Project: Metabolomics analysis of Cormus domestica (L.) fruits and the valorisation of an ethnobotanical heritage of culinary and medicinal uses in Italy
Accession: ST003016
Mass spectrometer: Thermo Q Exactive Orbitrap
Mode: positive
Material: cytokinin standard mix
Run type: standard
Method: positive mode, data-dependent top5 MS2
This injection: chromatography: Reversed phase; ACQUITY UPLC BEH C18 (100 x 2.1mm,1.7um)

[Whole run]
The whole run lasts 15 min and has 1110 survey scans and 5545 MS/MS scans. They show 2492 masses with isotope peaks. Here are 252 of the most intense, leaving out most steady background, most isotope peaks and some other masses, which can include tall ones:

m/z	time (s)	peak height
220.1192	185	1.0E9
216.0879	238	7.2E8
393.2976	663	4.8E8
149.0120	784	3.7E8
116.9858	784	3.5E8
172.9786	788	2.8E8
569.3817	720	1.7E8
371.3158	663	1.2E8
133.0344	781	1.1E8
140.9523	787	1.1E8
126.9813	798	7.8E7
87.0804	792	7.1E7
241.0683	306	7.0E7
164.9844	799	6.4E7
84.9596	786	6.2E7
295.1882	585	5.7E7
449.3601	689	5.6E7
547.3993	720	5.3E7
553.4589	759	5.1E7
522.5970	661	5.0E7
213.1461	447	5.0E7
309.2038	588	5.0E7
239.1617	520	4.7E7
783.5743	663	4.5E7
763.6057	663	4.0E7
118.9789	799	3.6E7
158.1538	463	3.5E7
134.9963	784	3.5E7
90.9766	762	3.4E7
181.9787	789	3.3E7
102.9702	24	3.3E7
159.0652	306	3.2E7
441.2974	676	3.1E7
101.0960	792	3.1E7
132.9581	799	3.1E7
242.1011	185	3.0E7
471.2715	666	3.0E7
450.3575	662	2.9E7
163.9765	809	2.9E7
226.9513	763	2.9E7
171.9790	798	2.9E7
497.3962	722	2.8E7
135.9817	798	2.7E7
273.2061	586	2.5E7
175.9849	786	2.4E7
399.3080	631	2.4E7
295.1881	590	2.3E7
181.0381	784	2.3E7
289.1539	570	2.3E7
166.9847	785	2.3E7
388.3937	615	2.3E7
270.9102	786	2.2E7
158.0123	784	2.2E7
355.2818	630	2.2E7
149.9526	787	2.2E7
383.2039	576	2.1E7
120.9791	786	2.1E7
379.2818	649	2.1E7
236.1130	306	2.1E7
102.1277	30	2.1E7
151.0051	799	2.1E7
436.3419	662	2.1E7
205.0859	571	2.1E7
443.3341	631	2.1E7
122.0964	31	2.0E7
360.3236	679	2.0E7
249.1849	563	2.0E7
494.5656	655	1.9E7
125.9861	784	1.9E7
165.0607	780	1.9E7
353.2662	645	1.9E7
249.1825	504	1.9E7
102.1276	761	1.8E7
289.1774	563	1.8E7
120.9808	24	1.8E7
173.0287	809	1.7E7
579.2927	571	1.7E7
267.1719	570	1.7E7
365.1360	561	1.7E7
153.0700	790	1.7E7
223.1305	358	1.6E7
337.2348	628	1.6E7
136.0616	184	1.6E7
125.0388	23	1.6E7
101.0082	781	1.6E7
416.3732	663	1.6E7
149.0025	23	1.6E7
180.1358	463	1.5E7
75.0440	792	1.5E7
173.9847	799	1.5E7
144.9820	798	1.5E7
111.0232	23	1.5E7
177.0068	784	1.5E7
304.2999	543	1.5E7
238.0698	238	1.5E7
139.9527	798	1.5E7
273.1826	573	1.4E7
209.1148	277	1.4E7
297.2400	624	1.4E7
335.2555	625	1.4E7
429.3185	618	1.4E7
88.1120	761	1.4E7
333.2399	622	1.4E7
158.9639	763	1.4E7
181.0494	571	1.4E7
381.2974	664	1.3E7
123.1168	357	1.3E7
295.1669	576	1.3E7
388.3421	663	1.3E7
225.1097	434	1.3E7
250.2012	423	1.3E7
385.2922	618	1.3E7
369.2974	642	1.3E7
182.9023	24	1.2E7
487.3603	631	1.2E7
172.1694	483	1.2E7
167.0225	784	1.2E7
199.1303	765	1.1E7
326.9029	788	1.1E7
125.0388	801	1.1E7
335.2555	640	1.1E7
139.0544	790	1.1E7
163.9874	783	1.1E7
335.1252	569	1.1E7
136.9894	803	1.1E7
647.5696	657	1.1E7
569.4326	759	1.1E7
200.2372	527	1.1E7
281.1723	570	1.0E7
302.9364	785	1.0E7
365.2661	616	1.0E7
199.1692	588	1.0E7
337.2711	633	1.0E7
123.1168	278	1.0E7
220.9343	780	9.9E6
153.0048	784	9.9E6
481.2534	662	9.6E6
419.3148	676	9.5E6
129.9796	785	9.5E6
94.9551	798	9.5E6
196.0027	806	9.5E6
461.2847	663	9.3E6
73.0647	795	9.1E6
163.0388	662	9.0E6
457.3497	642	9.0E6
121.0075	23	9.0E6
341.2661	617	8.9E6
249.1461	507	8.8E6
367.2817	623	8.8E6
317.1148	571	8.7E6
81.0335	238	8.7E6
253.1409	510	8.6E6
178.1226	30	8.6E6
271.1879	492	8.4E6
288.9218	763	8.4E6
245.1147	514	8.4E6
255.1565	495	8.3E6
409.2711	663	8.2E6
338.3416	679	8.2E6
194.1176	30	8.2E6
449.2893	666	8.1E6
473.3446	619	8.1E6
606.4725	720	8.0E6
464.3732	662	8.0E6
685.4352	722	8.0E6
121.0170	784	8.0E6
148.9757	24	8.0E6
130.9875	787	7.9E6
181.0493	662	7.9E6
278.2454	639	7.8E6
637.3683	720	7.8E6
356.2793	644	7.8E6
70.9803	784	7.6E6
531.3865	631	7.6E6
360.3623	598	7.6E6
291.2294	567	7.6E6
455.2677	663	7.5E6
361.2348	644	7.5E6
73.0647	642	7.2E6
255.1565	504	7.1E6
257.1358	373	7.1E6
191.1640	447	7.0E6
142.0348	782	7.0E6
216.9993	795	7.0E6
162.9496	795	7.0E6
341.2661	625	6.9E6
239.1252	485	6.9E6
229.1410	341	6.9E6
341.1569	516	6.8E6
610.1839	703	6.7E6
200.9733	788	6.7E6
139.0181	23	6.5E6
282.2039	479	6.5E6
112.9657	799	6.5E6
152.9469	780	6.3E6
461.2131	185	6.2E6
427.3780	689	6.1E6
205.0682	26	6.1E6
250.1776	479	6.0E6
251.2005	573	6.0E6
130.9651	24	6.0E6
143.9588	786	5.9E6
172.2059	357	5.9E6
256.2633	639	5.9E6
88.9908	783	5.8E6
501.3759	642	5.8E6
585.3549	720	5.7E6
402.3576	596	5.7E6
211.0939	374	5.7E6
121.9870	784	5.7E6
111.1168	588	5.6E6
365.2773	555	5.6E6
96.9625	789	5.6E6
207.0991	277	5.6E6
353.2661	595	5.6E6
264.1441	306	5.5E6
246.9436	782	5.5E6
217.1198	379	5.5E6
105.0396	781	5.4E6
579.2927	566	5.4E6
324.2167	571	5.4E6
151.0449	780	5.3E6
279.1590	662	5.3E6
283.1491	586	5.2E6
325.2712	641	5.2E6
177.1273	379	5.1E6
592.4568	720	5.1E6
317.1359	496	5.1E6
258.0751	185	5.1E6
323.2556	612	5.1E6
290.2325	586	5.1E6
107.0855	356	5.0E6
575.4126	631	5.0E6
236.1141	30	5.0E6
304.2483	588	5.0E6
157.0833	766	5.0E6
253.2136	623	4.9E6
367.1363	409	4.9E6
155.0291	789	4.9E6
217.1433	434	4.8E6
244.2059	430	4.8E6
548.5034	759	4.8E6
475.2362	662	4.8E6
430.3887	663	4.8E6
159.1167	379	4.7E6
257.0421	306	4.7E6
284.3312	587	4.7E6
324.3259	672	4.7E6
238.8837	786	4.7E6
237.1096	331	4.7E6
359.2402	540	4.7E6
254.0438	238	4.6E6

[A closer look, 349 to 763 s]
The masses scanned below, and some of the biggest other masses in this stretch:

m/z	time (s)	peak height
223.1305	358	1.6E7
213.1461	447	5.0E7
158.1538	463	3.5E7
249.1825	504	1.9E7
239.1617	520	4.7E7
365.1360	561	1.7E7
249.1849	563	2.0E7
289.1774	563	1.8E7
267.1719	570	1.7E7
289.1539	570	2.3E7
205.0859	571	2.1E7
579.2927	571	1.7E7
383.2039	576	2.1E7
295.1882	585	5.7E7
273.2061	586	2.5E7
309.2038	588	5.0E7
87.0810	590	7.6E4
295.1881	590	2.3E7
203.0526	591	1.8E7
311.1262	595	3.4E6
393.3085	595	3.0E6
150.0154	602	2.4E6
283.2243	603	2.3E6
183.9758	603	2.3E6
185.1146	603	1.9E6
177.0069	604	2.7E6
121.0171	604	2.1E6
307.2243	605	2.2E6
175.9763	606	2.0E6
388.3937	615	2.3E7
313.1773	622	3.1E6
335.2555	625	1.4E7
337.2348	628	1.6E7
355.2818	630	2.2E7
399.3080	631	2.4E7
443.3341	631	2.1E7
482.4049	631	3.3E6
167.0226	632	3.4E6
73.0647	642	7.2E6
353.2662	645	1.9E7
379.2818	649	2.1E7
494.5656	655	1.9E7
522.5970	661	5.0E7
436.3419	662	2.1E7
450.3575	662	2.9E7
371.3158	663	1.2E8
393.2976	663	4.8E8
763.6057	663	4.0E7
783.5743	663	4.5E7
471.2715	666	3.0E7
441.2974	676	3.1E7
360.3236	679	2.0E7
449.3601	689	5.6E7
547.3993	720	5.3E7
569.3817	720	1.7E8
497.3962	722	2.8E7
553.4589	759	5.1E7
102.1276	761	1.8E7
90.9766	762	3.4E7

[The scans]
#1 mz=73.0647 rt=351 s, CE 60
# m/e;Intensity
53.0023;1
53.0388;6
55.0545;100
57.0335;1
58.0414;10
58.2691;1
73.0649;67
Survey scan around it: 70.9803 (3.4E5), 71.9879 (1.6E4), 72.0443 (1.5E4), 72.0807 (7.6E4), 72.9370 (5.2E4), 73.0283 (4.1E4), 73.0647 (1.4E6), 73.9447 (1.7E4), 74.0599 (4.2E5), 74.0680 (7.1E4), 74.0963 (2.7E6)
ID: C4H9O+; most likely C4H8O as [M+H]+. No structure assigned. Class: Organooxygen compounds.
Structure candidates for C4H8O [M+H]+, most likely first:
Butanone, CCC(C)=O: 29%
2-methylpropanal, CC(C)C=O: 11%
not listed: 60%
Peak assignments:
55.0545 = C4H7+ (loss of H2O)
73.0649 = C4H9O+ (precursor)

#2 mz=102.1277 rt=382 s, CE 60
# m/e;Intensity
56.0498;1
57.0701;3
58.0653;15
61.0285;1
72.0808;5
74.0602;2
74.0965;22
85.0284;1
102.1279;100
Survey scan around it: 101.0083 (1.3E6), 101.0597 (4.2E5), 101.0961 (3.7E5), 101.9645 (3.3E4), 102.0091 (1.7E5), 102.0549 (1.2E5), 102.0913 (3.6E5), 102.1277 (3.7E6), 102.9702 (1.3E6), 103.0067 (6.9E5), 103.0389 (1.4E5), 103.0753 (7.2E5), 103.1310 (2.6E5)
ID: Ion formula C6H16N+; adduct and structure open. Class: Organonitrogen compounds.
Peak assignments:
57.0701 = C4H9+ (loss of C2H7N)
58.0653 = C3H8N+ (loss of C3H8)
72.0808 = C4H10N+ (loss of C2H6)
74.0965 = C4H12N+ (loss of C2H4)
102.1279 = C6H16N+ (precursor)

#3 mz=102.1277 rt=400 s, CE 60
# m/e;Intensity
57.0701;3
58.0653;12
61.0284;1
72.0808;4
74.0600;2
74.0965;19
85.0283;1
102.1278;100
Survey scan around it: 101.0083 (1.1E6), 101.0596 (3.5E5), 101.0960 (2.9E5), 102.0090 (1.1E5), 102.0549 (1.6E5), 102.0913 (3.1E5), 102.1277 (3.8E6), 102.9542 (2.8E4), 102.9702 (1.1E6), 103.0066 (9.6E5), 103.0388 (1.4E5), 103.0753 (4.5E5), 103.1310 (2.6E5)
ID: Ion formula C6H16N+; adduct and structure open. Class: Organonitrogen compounds.
Peak assignments:
57.0701 = C4H9+ (loss of C2H7N)
58.0653 = C3H8N+ (loss of C3H8)
72.0808 = C4H10N+ (loss of C2H6)
74.0965 = C4H12N+ (loss of C2H4)
102.1278 = C6H16N+ (precursor)

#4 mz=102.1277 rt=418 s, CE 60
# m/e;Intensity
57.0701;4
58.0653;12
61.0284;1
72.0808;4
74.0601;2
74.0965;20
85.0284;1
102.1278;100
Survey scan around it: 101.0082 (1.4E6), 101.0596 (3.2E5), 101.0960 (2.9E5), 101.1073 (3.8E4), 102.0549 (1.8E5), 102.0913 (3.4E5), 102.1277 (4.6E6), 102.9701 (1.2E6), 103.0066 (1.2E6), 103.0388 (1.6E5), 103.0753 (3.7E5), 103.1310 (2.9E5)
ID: Ion formula C6H16N+; adduct and structure open. Class: Organonitrogen compounds.
Peak assignments:
57.0701 = C4H9+ (loss of C2H7N)
58.0653 = C3H8N+ (loss of C3H8)
72.0808 = C4H10N+ (loss of C2H6)
74.0965 = C4H12N+ (loss of C2H4)
102.1278 = C6H16N+ (precursor)

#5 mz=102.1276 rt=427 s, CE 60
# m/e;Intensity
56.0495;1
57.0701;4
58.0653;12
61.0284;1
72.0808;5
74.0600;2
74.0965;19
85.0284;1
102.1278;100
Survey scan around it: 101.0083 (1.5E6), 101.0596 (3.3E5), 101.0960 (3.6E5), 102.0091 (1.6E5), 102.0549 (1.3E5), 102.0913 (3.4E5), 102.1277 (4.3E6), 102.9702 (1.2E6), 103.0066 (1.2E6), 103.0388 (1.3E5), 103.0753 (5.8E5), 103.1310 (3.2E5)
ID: Ion formula C6H16N+; adduct and structure open. Class: Organonitrogen compounds.
Peak assignments:
57.0701 = C4H9+ (loss of C2H7N)
58.0653 = C3H8N+ (loss of C3H8)
72.0808 = C4H10N+ (loss of C2H6)
74.0965 = C4H12N+ (loss of C2H4)
102.1278 = C6H16N+ (precursor)

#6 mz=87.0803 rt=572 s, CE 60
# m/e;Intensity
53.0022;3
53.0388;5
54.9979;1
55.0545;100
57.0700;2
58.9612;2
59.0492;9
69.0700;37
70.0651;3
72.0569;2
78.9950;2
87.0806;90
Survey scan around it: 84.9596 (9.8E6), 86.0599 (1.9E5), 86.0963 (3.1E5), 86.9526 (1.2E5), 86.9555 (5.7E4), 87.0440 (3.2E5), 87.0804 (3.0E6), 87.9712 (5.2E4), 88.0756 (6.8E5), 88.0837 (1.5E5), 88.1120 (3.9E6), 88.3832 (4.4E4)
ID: C5H11O+; most likely C5H10O as [M+H]+. No structure assigned. Class: Organooxygen compounds.
Structure candidates for C5H10O [M+H]+, most likely first:
Pentanal, CCCCC=O: 6%
2-Pentanone, CCCC(C)=O: 5%
Isovaleraldehyde, CC(C)CC=O: 5%
not listed: 84%
Peak assignments:
53.0388 = C4H5+
55.0545 = C4H7+ (loss of CH4O)
59.0492 = C3H7O+ (loss of C2H4)
69.0700 = C5H9+ (loss of H2O)
87.0806 = C5H11O+ (precursor)

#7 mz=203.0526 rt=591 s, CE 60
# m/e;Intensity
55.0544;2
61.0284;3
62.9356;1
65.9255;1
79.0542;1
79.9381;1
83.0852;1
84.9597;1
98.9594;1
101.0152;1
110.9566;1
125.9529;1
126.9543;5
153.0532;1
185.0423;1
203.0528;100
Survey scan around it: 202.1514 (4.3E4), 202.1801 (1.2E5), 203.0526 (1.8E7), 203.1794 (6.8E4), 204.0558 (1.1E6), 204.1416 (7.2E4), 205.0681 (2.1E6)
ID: Reads as inorganic or metal-containing ion.

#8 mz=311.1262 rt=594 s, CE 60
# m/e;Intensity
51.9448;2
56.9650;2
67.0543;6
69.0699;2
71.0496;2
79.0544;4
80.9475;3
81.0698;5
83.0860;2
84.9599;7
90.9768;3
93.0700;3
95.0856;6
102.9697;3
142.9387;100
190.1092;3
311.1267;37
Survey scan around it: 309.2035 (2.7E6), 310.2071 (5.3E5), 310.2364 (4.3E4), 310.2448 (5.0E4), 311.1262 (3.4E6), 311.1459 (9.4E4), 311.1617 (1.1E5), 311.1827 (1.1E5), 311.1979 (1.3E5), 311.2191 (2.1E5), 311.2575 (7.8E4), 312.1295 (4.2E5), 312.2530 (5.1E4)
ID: Unassigned.

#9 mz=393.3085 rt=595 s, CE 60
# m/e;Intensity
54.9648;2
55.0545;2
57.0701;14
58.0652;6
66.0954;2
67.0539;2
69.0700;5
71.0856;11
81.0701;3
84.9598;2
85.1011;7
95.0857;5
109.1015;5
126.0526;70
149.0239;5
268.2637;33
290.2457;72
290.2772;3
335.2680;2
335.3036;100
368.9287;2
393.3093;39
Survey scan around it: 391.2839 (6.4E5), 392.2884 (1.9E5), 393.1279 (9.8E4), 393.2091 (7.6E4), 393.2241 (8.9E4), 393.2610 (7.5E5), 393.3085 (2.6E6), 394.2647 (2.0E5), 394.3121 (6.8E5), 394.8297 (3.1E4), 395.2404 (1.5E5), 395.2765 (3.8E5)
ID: [M+Na]+ of C21H42N2O3; probably Myristamidopropyl betaine, CCCCCCCCCCCCCC(=O)NCCC[N+](C)(C)CC(=O)[O-] or a near isomer. Class: Carboxylic acids and derivatives.
Peak assignments:
57.0701 = C4H9+
58.0652 = C3H8N+
69.0700 = C5H9+
71.0856 = C5H11+
85.1011 = C6H13+
95.0857 = C7H11+
109.1015 = C8H13+
126.0526 = C4H9NNaO2+
268.2637 = C17H34NO+ (loss of C4H8NNaO2)
290.2457 = C17H33NNaO+ (loss of C4H9NO2)
335.3036 = C19H40N2NaO+ (loss of C2H2O2)
393.3093 = C21H42N2NaO3+ (precursor)

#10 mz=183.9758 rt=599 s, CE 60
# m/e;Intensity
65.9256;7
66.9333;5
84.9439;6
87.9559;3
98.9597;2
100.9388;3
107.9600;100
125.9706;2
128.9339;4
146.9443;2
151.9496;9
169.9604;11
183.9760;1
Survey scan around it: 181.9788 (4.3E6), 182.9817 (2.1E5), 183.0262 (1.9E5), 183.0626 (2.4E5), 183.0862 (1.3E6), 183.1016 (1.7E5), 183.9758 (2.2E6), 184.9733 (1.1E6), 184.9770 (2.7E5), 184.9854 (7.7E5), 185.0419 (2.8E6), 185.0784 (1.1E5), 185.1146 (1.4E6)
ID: Reads as inorganic or metal-containing ion.

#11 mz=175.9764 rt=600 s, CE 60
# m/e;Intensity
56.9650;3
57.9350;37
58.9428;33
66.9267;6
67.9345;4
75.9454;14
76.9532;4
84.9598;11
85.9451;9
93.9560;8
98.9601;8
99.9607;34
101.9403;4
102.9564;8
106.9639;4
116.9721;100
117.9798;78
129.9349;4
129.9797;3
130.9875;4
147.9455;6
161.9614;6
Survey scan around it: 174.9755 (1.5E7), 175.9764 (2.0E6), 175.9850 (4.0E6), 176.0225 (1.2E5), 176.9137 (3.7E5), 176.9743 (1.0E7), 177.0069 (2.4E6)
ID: Reads as inorganic or metal-containing ion. The spectrum may be mixed.

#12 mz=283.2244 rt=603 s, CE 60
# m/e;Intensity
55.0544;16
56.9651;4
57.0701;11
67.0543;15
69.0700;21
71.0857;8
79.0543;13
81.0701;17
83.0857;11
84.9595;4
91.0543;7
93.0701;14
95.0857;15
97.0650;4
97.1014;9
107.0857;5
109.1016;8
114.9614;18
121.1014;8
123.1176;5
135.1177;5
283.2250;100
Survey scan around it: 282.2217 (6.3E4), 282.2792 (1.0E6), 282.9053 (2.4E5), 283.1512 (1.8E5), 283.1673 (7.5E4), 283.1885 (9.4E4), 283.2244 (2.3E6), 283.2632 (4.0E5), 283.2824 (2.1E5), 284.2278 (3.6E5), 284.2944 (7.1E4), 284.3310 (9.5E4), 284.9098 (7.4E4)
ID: Not annotated.

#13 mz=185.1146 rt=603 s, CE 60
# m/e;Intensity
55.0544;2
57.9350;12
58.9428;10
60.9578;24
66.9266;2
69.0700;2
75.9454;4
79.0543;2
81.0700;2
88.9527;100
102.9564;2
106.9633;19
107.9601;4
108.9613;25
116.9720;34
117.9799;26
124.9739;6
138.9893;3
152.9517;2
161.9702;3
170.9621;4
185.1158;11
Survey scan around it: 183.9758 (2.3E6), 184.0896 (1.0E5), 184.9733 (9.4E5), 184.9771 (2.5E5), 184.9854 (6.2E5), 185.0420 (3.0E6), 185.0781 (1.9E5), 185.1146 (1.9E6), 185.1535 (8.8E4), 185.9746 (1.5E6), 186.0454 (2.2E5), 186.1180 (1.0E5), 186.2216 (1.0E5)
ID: Reads as inorganic or metal-containing ion. The spectrum may be mixed.

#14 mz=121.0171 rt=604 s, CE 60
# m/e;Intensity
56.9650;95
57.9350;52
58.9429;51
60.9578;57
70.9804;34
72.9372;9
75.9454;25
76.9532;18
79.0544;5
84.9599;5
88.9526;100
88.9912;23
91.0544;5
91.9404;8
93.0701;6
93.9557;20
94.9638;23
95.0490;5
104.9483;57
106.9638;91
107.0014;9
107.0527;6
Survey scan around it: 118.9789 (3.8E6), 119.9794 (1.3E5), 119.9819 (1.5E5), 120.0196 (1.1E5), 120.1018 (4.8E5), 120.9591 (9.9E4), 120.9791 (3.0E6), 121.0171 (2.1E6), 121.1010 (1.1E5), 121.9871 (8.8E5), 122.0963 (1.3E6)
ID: Reads as inorganic or metal-containing ion. The spectrum may be mixed.

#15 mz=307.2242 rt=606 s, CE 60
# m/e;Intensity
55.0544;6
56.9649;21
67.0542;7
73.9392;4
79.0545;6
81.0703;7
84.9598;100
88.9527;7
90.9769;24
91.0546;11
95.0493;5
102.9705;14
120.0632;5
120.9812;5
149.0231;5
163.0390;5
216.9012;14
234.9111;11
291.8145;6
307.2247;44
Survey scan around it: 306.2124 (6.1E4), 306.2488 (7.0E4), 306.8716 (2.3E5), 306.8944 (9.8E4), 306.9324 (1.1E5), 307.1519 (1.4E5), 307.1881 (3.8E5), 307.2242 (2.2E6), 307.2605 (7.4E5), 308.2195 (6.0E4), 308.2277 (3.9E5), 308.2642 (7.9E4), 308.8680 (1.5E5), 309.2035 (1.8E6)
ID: Unassigned.

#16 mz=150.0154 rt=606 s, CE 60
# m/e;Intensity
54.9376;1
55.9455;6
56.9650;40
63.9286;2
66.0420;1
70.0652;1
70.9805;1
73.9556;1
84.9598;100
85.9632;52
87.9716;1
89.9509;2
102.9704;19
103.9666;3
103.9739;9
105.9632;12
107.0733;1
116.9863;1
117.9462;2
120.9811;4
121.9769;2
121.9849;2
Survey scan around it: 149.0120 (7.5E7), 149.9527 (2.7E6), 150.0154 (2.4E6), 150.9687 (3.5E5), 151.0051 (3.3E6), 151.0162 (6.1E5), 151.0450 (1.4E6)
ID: Reads as inorganic or metal-containing ion. The spectrum may be mixed.

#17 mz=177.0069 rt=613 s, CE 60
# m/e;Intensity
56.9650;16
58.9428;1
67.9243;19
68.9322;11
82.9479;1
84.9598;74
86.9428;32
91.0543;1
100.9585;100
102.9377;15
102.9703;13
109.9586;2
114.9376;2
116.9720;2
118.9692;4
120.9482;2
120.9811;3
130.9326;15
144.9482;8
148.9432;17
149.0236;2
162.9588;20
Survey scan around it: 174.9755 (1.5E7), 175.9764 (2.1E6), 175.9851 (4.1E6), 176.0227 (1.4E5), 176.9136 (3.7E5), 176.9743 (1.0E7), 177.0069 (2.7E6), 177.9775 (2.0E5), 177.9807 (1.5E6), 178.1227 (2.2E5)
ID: Reads as inorganic or metal-containing ion. The spectrum may be mixed.

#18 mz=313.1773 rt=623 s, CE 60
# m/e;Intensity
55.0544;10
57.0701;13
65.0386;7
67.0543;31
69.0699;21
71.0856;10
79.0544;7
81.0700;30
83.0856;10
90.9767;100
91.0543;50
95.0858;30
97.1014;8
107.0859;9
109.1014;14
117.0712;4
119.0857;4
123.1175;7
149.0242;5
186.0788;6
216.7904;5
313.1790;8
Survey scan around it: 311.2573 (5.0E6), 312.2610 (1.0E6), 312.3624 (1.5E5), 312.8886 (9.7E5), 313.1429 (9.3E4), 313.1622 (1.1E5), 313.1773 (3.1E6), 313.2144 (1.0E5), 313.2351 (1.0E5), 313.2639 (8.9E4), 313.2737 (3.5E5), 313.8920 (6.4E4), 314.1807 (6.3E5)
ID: Ion formula probably C20H25O3+.
Peak assignments:
55.0544 = C4H7+
57.0701 = C4H9+
65.0386 = C5H5+
67.0543 = C5H7+
69.0699 = C5H9+
71.0856 = C5H11+
79.0544 = C6H7+
81.0700 = C6H9+
83.0856 = C6H11+
91.0543 = C7H7+
95.0858 = C7H11+
97.1014 = C7H13+
107.0859 = C8H11+
109.1014 = C8H13+
119.0857 = C9H11+ (loss of C11H14O3)
123.1175 = C9H15+ (loss of C11H10O3)
149.0242 = C8H5O3+ (loss of C12H20)
313.1790 = C20H25O3+ (precursor)

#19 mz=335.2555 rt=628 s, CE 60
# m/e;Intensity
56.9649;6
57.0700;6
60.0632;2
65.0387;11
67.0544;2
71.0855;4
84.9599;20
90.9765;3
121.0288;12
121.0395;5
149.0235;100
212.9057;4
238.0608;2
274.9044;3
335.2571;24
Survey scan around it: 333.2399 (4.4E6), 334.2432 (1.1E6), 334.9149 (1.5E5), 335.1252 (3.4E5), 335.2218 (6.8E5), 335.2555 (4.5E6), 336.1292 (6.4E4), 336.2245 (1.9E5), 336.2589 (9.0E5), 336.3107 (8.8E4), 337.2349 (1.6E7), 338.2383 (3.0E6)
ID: Formula candidates: C19H36NaO3+, score 0.26.

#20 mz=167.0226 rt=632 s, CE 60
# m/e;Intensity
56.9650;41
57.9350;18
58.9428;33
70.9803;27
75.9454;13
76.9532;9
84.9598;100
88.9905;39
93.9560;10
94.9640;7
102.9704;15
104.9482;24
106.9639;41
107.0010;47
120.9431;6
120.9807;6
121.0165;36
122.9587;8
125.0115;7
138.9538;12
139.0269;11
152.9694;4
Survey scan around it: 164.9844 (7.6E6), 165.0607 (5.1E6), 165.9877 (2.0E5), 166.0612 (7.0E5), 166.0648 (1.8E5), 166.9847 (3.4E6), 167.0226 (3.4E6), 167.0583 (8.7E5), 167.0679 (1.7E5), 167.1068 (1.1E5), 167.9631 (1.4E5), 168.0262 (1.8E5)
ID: Reads as inorganic or metal-containing ion. The spectrum may be mixed.

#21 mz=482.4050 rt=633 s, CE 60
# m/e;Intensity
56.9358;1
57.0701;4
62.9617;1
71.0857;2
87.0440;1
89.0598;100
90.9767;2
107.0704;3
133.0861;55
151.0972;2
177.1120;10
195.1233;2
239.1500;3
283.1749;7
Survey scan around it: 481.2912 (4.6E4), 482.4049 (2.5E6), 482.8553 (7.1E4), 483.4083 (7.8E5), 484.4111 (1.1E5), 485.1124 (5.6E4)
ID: C25H56NO7+; most likely C25H52O7 as [M+NH4]+. No structure assigned. Class: Organooxygen compounds.
Structure candidates for C25H52O7 [M+NH4]+, most likely first:
CCCCCCCCCCCCCOCCOCCOCCOCCOCCOCCO: 27%
CCCCCCCCCCCC(C)OCCOCCOCCOCCOCCOCCO (in silico): 8%
not listed: 65%
Peak assignments:
57.0701 = C4H9+
283.1749 = C12H27O7+ (loss of C13H29N)

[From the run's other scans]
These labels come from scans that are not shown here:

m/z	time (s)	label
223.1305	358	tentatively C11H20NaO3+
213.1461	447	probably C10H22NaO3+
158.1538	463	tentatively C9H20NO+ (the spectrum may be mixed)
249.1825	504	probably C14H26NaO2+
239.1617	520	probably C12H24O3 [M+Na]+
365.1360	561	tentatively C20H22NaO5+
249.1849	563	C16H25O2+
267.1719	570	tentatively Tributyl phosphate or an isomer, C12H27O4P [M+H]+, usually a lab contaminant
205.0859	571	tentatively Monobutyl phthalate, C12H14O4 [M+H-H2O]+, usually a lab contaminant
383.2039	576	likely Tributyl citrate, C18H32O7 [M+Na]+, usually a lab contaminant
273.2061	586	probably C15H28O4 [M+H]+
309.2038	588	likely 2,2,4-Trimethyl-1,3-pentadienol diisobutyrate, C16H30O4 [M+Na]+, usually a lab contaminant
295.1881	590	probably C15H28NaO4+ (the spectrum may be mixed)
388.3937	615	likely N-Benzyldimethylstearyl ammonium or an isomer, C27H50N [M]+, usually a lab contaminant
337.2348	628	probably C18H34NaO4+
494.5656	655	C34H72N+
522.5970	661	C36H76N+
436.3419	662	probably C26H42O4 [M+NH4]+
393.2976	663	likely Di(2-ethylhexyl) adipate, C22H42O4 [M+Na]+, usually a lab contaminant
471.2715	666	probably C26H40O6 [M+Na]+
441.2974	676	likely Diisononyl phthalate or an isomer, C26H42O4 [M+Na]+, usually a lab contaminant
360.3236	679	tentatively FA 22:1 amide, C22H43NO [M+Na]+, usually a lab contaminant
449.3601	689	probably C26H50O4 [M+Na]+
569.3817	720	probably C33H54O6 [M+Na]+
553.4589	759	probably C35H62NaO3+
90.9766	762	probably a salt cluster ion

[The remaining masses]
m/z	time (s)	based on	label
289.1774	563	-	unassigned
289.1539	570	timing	probably [M+Na]+ of the molecule that gives 267.1719 (tentatively Tributyl phosphate or an isomer), usually a lab contaminant
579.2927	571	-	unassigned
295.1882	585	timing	probably [M+Na]+ of the molecule that gives 273.2061 (C15H28O4)
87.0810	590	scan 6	probably C5H10O [M+H]+
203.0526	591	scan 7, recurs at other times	probably an inorganic or metal-containing ion (perhaps background, or a peak's tail)
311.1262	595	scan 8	unassigned
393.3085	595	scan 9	likely Myristamidopropyl betaine or an isomer, C21H42N2O3 [M+Na]+, usually a lab contaminant
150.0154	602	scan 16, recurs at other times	probably an inorganic or metal-containing ion (perhaps background, or a peak's tail)
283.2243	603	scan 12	unassigned
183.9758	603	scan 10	probably an inorganic or metal-containing ion
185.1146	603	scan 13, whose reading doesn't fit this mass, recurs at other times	unassigned (perhaps background, or a peak's tail)
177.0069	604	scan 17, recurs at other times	probably an inorganic or metal-containing ion (perhaps background, or a peak's tail)
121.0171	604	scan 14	probably an inorganic or metal-containing ion
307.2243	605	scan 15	unassigned
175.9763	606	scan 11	probably an inorganic or metal-containing ion
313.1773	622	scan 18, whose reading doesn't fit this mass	unassigned
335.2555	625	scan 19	unassigned
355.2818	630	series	probably a PEG-type polymer or detergent, one of a series with steps of C2H4O
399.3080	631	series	probably a PEG-type polymer or detergent, one of a series with steps of C2H4O
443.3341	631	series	probably a PEG-type polymer or detergent, one of a series with steps of C2H4O
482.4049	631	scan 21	probably C25H52O7 [M+NH4]+, in a PEG-type series, so probably a contaminant
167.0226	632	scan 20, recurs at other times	probably an inorganic or metal-containing ion (perhaps background, or a peak's tail)
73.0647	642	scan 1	probably C4H8O [M+H]+
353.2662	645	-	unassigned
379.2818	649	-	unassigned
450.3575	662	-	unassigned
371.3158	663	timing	probably [M+H]+ of the molecule that gives 393.2976 (likely Di(2-ethylhexyl) adipate), usually a lab contaminant
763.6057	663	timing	probably [2M+Na]+ of the molecule that gives 393.2976 (likely Di(2-ethylhexyl) adipate), usually a lab contaminant
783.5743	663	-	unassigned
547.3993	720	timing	probably [M+H]+ of the molecule that gives 569.3817 (C33H54O6)
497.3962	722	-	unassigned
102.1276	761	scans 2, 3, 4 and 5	C6H16N+

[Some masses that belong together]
- At 570 s, 2 masses probably come from one molecule, tentatively Tributyl phosphate or an isomer (C12H27O4P), usually a lab contaminant: 267.1719 [M+H]+ and 289.1539 [M+Na]+.
- At 586 s, 2 masses probably come from one molecule, C15H28O4: 273.2061 [M+H]+ and 295.1882 [M+Na]+.
- At 663 s, 3 masses probably come from one molecule, likely Di(2-ethylhexyl) adipate (C22H42O4), usually a lab contaminant: 393.2976 [M+Na]+, 371.3158 [M+H]+ and 763.6057 [2M+Na]+.
- At 720 s, 2 masses probably come from one molecule, C33H54O6: 569.3817 [M+Na]+ and 547.3993 [M+H]+.